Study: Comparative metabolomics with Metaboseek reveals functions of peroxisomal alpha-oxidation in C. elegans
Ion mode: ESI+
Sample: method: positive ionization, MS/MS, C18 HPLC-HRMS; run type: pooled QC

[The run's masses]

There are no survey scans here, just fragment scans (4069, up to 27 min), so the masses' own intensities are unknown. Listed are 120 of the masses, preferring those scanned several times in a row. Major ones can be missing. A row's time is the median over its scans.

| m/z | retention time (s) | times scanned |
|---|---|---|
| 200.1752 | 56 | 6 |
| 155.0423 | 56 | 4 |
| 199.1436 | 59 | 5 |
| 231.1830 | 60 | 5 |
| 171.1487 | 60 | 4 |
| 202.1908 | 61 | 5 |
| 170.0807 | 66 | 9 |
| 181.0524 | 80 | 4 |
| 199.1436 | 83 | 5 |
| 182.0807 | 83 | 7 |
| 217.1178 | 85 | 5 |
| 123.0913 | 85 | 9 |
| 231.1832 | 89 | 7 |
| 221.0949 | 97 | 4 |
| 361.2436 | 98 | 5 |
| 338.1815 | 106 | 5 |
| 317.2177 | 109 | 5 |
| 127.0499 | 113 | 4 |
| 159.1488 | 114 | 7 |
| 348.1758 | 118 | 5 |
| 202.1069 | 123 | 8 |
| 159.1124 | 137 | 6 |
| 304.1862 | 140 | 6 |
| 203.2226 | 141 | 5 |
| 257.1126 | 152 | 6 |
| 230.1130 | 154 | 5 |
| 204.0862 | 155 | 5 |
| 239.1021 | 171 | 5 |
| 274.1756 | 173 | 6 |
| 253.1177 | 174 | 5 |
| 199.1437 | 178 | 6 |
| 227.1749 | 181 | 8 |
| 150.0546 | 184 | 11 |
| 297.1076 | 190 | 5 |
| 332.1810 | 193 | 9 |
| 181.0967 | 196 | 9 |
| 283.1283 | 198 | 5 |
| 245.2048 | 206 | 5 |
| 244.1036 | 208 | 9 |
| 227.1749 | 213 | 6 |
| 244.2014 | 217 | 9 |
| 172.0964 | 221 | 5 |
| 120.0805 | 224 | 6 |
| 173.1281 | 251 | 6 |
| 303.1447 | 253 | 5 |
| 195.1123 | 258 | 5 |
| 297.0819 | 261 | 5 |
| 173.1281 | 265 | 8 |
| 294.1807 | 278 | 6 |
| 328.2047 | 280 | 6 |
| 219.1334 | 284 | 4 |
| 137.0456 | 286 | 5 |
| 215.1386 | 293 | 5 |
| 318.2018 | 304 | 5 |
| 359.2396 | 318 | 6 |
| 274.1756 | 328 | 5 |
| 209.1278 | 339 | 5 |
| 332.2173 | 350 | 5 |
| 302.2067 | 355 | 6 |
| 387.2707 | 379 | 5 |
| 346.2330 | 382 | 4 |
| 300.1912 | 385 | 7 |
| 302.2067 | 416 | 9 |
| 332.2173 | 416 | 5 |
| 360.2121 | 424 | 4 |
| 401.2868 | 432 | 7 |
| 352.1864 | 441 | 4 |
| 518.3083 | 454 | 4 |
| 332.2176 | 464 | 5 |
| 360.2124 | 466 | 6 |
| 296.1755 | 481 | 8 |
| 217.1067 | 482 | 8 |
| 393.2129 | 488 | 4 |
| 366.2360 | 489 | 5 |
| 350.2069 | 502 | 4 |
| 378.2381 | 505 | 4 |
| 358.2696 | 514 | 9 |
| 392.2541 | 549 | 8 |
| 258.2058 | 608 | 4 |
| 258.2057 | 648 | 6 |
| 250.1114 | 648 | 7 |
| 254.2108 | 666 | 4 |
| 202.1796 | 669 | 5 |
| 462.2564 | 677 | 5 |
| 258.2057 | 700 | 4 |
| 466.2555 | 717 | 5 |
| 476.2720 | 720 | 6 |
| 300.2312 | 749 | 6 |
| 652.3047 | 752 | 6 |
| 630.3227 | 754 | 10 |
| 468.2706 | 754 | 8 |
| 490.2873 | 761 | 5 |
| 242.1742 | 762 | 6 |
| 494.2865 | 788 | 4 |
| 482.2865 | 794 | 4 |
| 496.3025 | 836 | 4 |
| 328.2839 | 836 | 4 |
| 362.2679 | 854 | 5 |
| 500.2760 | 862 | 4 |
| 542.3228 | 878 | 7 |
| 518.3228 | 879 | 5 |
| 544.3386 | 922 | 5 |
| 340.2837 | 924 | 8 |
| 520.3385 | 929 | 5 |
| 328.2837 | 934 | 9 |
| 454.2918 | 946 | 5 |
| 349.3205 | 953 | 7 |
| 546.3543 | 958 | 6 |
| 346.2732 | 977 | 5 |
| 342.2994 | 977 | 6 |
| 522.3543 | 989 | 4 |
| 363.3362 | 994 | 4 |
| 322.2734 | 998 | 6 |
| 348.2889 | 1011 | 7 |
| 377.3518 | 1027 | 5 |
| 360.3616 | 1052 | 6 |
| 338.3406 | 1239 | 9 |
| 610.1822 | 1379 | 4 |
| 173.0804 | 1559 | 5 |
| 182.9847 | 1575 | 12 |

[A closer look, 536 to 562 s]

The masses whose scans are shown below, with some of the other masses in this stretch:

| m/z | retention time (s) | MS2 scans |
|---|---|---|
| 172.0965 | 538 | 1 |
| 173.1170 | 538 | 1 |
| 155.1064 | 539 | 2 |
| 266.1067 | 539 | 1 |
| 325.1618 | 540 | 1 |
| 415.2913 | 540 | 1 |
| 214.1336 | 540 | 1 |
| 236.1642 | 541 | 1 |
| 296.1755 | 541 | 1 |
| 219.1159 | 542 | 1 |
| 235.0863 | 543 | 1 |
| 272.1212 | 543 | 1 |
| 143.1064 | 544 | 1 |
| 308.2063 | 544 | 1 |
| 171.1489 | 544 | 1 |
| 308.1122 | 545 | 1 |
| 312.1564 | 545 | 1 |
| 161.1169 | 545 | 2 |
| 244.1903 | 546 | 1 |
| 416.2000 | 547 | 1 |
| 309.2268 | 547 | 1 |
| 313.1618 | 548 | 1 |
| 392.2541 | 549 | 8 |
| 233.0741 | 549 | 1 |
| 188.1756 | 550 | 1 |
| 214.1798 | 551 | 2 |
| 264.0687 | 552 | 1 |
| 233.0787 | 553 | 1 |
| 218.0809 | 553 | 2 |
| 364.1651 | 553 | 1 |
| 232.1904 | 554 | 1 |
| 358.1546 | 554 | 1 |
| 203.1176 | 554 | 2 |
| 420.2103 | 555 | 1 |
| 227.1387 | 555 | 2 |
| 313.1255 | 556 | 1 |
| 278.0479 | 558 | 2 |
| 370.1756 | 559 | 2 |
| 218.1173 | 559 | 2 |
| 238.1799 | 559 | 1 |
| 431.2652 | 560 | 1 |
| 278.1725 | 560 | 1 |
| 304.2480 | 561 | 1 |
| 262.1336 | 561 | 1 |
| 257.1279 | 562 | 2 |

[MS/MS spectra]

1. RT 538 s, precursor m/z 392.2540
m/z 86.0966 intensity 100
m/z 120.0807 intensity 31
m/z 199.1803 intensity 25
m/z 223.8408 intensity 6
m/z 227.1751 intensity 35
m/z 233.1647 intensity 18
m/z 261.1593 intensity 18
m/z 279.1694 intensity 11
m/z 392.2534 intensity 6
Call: Ion C21H34N3O4+, likely [M+H]+ of C21H33N3O4; structure open. Likely class: Polypeptides.
Chance of each structure for C21H33N3O4 [M+H]+: Leu-Leu-Phe, CC(C)CC(N)C(=O)NC(CC(C)C)C(=O)NC(Cc1ccccc1)C(=O)O (0.14) | Ile-Leu-Phe, CCC(C)C(N)C(=O)NC(CC(C)C)C(=O)NC(Cc1ccccc1)C(=O)O (0.05) | Ile-Ile-Phe, CCC(C)C(N)C(=O)NC(C(=O)NC(Cc1ccccc1)C(=O)O)C(C)CC (0.04) | Leu-Ile-Phe, CCC(C)C(NC(=O)C(N)CC(C)C)C(=O)NC(Cc1ccccc1)C(=O)O (0.03) | other (0.74)

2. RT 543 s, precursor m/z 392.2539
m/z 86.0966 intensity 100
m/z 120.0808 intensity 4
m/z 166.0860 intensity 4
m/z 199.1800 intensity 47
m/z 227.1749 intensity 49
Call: Tentatively Leu-Leu-Phe, CC(C)CC(N)C(=O)NC(CC(C)C)C(=O)NC(Cc1ccccc1)C(=O)O or a related isomer (C21H33N3O4, [M+H]+). Likely class: Polypeptides.
Chance of each structure for C21H33N3O4 [M+H]+: Leu-Leu-Phe, CC(C)CC(N)C(=O)NC(CC(C)C)C(=O)NC(Cc1ccccc1)C(=O)O (0.21) | Ile-Leu-Phe, CCC(C)C(N)C(=O)NC(CC(C)C)C(=O)NC(Cc1ccccc1)C(=O)O (0.05) | Leu-Ile-Phe, CCC(C)C(NC(=O)C(N)CC(C)C)C(=O)NC(Cc1ccccc1)C(=O)O (0.05) | Ile-Ile-Phe, CCC(C)C(N)C(=O)NC(C(=O)NC(Cc1ccccc1)C(=O)O)C(C)CC (0.04) | other (0.65)

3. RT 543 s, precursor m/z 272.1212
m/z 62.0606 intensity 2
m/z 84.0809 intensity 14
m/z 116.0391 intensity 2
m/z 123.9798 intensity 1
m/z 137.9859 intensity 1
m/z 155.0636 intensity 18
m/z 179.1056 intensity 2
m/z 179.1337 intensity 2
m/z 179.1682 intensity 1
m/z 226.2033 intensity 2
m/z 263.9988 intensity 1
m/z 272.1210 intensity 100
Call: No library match. Tentative formulas, best first: C15H18N3S+, score 0.52. The first would be C15H17N3S as [M+H]+. Fragments with one fitting formula: 84.0809 C5H10N+. Often a marker: 84.0809 (lysine or pipecolate immonium); isomers are possible.

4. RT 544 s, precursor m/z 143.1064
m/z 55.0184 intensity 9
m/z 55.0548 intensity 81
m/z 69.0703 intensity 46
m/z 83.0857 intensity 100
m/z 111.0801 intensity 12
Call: Composition C8H15O2+; not identified further.

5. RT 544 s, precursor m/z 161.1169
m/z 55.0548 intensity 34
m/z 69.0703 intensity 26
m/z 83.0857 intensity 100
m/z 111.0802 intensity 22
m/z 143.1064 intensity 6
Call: Ion C8H17O3+, likely [M+H]+ of C8H16O3; structure open.

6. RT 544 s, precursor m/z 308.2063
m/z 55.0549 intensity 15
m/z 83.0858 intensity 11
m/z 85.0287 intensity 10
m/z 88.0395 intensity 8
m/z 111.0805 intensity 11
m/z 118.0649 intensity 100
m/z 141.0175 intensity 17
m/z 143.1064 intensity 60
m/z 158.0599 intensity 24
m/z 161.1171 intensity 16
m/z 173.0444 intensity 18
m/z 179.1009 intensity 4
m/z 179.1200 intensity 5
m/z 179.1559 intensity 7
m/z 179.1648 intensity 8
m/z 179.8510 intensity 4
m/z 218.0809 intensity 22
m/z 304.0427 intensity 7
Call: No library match. Tentative formulas, best first: C14H30NO6+, score 0.68. Fragments with one fitting formula: 161.1171 C8H17O3+, 143.1064 C8H15O2+, 88.0395 C3H6NO2+, 85.0287 C4H5O2+, 83.0858 C6H11+.

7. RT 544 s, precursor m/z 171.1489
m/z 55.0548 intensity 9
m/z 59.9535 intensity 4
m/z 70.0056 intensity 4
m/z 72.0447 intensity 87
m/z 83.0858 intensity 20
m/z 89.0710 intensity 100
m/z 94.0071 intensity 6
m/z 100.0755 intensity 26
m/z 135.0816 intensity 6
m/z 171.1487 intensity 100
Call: Tentatively 3-Cyclohexyl-1,1-dimethylurea, CN(C)C(=O)NC1CCCCC1 or a related isomer (C9H18N2O, [M+H]+).
Chance of each structure for C9H18N2O [M+H]+: 3-Cyclohexyl-1,1-dimethylurea, CN(C)C(=O)NC1CCCCC1 (0.44) | other (0.56)

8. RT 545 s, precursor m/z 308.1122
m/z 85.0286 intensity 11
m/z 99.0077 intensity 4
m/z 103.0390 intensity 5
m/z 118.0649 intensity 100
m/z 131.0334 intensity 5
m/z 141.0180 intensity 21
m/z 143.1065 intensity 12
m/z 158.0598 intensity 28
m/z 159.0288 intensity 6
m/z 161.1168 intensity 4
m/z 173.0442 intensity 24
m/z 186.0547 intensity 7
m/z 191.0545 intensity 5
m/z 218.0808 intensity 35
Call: Ion C15H18NO6+, likely [M+H]+ of C15H17NO6; structure open.
Chance of each structure for C15H17NO6 [M+H]+: COC(=O)C1OC(n2ccc3ccccc32)C(O)C(O)C1O (in silico) (0.13) | other (0.87)

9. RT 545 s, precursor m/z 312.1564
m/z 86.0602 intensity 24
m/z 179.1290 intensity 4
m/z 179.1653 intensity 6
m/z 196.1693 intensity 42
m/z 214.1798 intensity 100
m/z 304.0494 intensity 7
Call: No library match. No formula scored well. Losses from the precursor: H3PO4 to 214.1798. Fragments with one fitting formula: 86.0602 C4H8NO+.

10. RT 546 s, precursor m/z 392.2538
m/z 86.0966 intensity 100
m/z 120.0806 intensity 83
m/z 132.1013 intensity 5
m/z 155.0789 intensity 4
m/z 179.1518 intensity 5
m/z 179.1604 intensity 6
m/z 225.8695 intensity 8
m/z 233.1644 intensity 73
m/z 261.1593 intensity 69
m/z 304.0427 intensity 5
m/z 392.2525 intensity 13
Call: Tentatively Phe-Leu-Ile, CCC(C)C(NC(=O)C(CC(C)C)NC(=O)C(N)Cc1ccccc1)C(=O)O or a related isomer (C21H33N3O4, [M+H]+). Likely class: Polypeptides.

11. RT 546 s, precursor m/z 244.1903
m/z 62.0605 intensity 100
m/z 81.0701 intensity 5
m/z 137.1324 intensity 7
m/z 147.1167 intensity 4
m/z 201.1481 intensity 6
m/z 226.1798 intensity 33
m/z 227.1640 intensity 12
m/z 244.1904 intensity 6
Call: Ion C13H26NO3+, likely [M+H]+ of C13H25NO3; structure open. Likely class: Organonitrogen compounds.
Chance of each structure for C13H25NO3 [M+H]+: CC(=O)CCCCCCCCC(=O)NCCO (in silico) (0.13) | other (0.87)

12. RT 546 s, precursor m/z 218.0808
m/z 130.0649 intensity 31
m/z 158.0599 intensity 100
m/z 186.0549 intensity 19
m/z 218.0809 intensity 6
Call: Ion C12H12NO3+, likely [M+H]+ of C12H11NO3; structure open.

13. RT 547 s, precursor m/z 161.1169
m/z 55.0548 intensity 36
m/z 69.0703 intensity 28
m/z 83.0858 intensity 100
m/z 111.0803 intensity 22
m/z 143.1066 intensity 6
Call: Ion C8H17O3+, likely [M+H]+ of C8H16O3; structure open.

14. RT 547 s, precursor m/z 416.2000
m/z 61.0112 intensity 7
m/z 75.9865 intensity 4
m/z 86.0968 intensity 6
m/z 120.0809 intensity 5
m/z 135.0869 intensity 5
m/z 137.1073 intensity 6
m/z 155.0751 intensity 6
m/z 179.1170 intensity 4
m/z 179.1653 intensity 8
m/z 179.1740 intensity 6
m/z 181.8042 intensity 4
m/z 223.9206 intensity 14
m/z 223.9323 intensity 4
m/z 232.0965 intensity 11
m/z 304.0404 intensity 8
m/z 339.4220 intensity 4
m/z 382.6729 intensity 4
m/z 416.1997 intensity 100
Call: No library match. No formula scored well. Fragments with one fitting formula: 137.1073 C8H13N2+, 120.0809 C8H10N+. Often a marker: 120.0809 (phenylalanine immonium); isomers are possible.

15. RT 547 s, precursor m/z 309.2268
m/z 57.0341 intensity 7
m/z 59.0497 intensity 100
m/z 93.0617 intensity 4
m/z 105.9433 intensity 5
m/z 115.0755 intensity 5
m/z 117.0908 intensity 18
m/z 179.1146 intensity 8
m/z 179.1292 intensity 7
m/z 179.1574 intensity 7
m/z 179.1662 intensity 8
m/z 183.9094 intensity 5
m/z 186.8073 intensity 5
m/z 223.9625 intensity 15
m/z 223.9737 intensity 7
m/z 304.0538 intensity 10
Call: Best ion formula, uncertain: C15H33O6+. The call may need more than this one scan.

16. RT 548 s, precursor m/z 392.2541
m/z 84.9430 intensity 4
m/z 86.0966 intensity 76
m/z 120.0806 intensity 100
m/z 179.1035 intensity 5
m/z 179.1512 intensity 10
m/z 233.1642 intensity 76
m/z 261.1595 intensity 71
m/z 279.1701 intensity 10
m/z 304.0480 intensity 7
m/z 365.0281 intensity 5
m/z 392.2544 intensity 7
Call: Tentatively Phe-Leu-Ile, CCC(C)C(NC(=O)C(CC(C)C)NC(=O)C(N)Cc1ccccc1)C(=O)O or a related isomer (C21H33N3O4, [M+H]+). Likely class: Polypeptides.

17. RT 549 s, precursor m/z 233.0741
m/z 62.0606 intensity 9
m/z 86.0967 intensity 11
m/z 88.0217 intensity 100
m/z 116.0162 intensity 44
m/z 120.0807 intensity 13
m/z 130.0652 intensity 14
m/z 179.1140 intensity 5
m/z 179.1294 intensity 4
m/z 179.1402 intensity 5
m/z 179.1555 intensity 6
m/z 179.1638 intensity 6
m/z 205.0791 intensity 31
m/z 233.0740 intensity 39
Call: Ion C12H13N2OS+, likely [M+H]+ of C12H12N2OS; structure open.
Chance of each structure for C12H12N2OS [M+H]+: O=C1NCCSC1c1c[nH]c2ccccc12 (in silico) (0.08) | O=C1SCCNC1c1c[nH]c2ccccc12 (in silico) (0.05) | O=CN1CCSC1c1c[nH]c2ccccc12 (in silico) (0.04) | other (0.83)

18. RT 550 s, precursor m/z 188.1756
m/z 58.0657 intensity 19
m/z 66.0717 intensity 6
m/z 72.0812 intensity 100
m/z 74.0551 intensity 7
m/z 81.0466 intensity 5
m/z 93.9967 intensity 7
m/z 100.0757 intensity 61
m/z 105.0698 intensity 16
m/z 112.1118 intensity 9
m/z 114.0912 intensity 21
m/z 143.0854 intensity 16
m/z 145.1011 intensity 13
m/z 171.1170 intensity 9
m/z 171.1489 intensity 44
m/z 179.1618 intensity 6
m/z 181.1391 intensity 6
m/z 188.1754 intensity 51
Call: Tentatively N1-Acetylspermidine, CC(=O)NCCCNCCCCN (C9H21N3O, [M+H]+). Likely class: Carboximidic acids and derivatives.
Chance of each structure for C9H21N3O [M+H]+: N1-Acetylspermidine, CC(=O)NCCCNCCCCN (0.58) | N8-Acetylspermidine, CC(=O)NCCCCNCCCN (0.03) | other (0.39)

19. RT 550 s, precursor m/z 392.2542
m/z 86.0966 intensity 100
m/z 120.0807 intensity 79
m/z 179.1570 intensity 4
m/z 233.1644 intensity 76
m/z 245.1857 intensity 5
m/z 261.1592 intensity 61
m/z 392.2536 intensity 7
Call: Tentatively Phe-Leu-Ile, CCC(C)C(NC(=O)C(CC(C)C)NC(=O)C(N)Cc1ccccc1)C(=O)O or a related isomer (C21H33N3O4, [M+H]+). Likely class: Polypeptides.

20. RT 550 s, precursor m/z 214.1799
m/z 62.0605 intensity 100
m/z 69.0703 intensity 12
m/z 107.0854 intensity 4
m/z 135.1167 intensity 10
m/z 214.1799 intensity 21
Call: Composition C12H24NO2+; not identified further. Likely class: Organonitrogen compounds.

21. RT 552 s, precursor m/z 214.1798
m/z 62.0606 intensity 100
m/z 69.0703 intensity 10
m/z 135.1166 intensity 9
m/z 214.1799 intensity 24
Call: Composition C12H24NO2+; not identified further. Likely class: Organonitrogen compounds.

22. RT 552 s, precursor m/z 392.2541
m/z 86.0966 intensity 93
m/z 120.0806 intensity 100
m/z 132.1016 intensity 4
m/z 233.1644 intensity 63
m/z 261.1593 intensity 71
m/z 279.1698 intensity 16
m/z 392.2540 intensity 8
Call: Tentatively Phe-Leu-Ile, CCC(C)C(NC(=O)C(CC(C)C)NC(=O)C(N)Cc1ccccc1)C(=O)O or a related isomer (C21H33N3O4, [M+H]+). Likely class: Polypeptides.

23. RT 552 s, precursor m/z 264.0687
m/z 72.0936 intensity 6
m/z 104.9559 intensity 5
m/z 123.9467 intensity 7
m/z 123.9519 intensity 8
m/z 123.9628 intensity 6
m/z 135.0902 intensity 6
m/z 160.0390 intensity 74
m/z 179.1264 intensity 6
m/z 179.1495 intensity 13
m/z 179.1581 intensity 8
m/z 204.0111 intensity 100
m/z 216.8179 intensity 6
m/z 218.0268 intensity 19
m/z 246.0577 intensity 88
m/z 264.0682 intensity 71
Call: Ion C13H14NO3S+, likely [M+H]+ of C13H13NO3S; structure open. Likely class: Naphthalenes.
Chance of each structure for C13H13NO3S [M+H]+: NC1=C(SCCCO)C(=O)c2ccccc2C1=O (in silico) (0.17) | other (0.83)

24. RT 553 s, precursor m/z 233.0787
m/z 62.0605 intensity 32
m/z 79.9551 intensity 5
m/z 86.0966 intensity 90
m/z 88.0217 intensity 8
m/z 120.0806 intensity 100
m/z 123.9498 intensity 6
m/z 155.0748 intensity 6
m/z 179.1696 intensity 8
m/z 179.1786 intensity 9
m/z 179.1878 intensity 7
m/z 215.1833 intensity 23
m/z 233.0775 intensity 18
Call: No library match. No formula scored well. Fragments with one fitting formula: 86.0966 C5H12N+. Often a marker: 86.0966 (leucine or isoleucine immonium); isomers are possible.

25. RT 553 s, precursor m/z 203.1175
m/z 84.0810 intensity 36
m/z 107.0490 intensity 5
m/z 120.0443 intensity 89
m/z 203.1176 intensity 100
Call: Composition C12H15N2O+; not identified further.

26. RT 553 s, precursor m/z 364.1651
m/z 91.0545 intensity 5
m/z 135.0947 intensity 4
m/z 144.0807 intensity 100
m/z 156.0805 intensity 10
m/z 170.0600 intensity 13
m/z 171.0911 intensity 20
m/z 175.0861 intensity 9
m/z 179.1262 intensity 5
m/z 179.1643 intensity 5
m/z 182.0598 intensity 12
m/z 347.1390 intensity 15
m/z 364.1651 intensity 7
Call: Ion C21H22N3O3+, likely [M+H]+ of C21H21N3O3; structure open. Likely class: Carboxylic acids and derivatives.
Chance of each structure for C21H21N3O3 [M+H]+: O=C(O)C(Cc1ccccc1)NC(=O)C1Cc2c([nH]c3ccccc23)CN1 (in silico) (0.15) | O=C(O)C(Cc1ccccc1)NC(=O)N1CCc2c([nH]c3ccccc23)C1 (0.04) | other (0.81)

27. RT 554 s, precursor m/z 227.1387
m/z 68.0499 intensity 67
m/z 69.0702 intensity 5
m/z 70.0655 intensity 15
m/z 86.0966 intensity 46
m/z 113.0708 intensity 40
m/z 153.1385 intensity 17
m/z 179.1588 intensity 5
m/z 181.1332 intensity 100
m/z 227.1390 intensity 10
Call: Ion C11H19N2O3+, likely [M+H]+ of C11H18N2O3; structure open. Likely class: Carboxylic acids and derivatives.

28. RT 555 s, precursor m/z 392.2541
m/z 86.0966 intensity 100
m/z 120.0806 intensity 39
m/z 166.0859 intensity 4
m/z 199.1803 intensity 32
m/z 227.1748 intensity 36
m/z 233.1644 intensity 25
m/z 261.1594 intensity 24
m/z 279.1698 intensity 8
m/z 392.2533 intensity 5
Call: Ion C21H34N3O4+, likely [M+H]+ of C21H33N3O4; structure open. Likely class: Polypeptides.
Chance of each structure for C21H33N3O4 [M+H]+: Leu-Leu-Phe, CC(C)CC(N)C(=O)NC(CC(C)C)C(=O)NC(Cc1ccccc1)C(=O)O (0.14) | Ile-Leu-Phe, CCC(C)C(N)C(=O)NC(CC(C)C)C(=O)NC(Cc1ccccc1)C(=O)O (0.05) | Ile-Ile-Phe, CCC(C)C(N)C(=O)NC(C(=O)NC(Cc1ccccc1)C(=O)O)C(C)CC (0.04) | Leu-Ile-Phe, CCC(C)C(NC(=O)C(N)CC(C)C)C(=O)NC(Cc1ccccc1)C(=O)O (0.03) | other (0.74)

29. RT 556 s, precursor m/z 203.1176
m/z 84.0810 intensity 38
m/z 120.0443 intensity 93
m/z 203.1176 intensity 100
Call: Composition C12H15N2O+; not identified further.

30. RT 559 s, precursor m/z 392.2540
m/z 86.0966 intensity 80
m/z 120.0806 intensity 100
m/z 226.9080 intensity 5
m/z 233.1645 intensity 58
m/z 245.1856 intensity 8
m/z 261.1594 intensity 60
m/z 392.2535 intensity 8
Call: Tentatively Phe-Leu-Ile, CCC(C)C(NC(=O)C(CC(C)C)NC(=O)C(N)Cc1ccccc1)C(=O)O or a related isomer (C21H33N3O4, [M+H]+). Likely class: Polypeptides.

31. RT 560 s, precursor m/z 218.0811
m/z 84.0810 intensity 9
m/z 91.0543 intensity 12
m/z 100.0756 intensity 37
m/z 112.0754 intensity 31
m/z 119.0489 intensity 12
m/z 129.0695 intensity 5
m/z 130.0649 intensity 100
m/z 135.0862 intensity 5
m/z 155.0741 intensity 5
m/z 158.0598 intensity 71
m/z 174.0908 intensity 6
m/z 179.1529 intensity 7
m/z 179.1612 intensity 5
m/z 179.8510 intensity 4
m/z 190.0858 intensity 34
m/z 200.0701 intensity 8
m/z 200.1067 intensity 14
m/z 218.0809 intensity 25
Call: Composition C12H12NO3+; not identified further. Likely class: Indoles and derivatives.

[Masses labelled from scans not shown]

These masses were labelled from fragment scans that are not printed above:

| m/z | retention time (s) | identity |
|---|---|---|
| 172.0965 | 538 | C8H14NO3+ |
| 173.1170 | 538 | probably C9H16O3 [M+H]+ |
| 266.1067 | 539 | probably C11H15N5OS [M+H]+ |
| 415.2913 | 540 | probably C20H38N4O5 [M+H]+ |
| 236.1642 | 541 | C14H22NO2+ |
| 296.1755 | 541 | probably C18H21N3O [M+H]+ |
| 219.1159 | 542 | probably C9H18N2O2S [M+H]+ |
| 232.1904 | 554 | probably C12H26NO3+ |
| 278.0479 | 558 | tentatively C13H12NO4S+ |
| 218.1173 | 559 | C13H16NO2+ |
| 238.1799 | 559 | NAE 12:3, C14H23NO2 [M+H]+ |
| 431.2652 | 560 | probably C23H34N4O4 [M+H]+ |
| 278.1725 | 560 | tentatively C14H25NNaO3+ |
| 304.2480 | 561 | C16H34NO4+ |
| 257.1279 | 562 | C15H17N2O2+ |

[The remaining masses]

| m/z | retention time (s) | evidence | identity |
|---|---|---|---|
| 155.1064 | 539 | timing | probably [M+H-H2O]+ of the molecule that gives 173.1170 (C9H16O3) |
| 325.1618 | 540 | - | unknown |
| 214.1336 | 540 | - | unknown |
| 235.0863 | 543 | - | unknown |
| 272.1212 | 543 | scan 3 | unknown |
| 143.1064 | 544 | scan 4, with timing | probably [M+H-H2O]+ of the molecule that gives 161.1169 (C8H16O3) |
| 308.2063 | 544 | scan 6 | unknown |
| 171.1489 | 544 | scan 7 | tentatively 3-Cyclohexyl-1,1-dimethylurea or an isomer, C9H18N2O [M+H]+ |
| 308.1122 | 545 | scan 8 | probably C15H17NO6 [M+H]+ |
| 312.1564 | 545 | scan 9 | unknown |
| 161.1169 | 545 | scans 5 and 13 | probably C8H16O3 [M+H]+ |
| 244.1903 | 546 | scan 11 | probably C13H25NO3 [M+H]+ |
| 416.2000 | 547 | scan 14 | unknown |
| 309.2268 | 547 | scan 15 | tentatively C15H33O6+ |
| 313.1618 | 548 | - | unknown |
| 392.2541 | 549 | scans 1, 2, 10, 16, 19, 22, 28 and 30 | tentatively Leu-Leu-Phe or an isomer, C21H33N3O4 [M+H]+ |
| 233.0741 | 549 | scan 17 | probably C12H12N2OS [M+H]+ |
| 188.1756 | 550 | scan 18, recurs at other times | tentatively N1-Acetylspermidine, C9H21N3O [M+H]+ (perhaps background, or a peak's tail) |
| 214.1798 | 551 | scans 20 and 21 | C12H24NO2+ |
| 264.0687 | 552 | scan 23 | probably C13H13NO3S [M+H]+ |
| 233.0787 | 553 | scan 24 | unknown |
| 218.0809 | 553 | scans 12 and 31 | probably C12H11NO3 [M+H]+ |
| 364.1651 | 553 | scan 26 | probably C21H21N3O3 [M+H]+ |
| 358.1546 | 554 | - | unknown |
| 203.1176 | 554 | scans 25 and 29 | C12H15N2O+ |
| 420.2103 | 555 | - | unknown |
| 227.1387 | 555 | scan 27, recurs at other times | probably C11H18N2O3 [M+H]+ (perhaps background, or a peak's tail) |
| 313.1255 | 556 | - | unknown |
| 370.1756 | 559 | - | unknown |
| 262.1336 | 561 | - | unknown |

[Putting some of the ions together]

- At 538 s, 2 masses probably come from one molecule, C9H16O3: 173.1170 [M+H]+ and 155.1064 [M+H-H2O]+.
- At 545 s, 2 masses probably come from one molecule, C8H16O3: 161.1169 [M+H]+ and 143.1064 [M+H-H2O]+.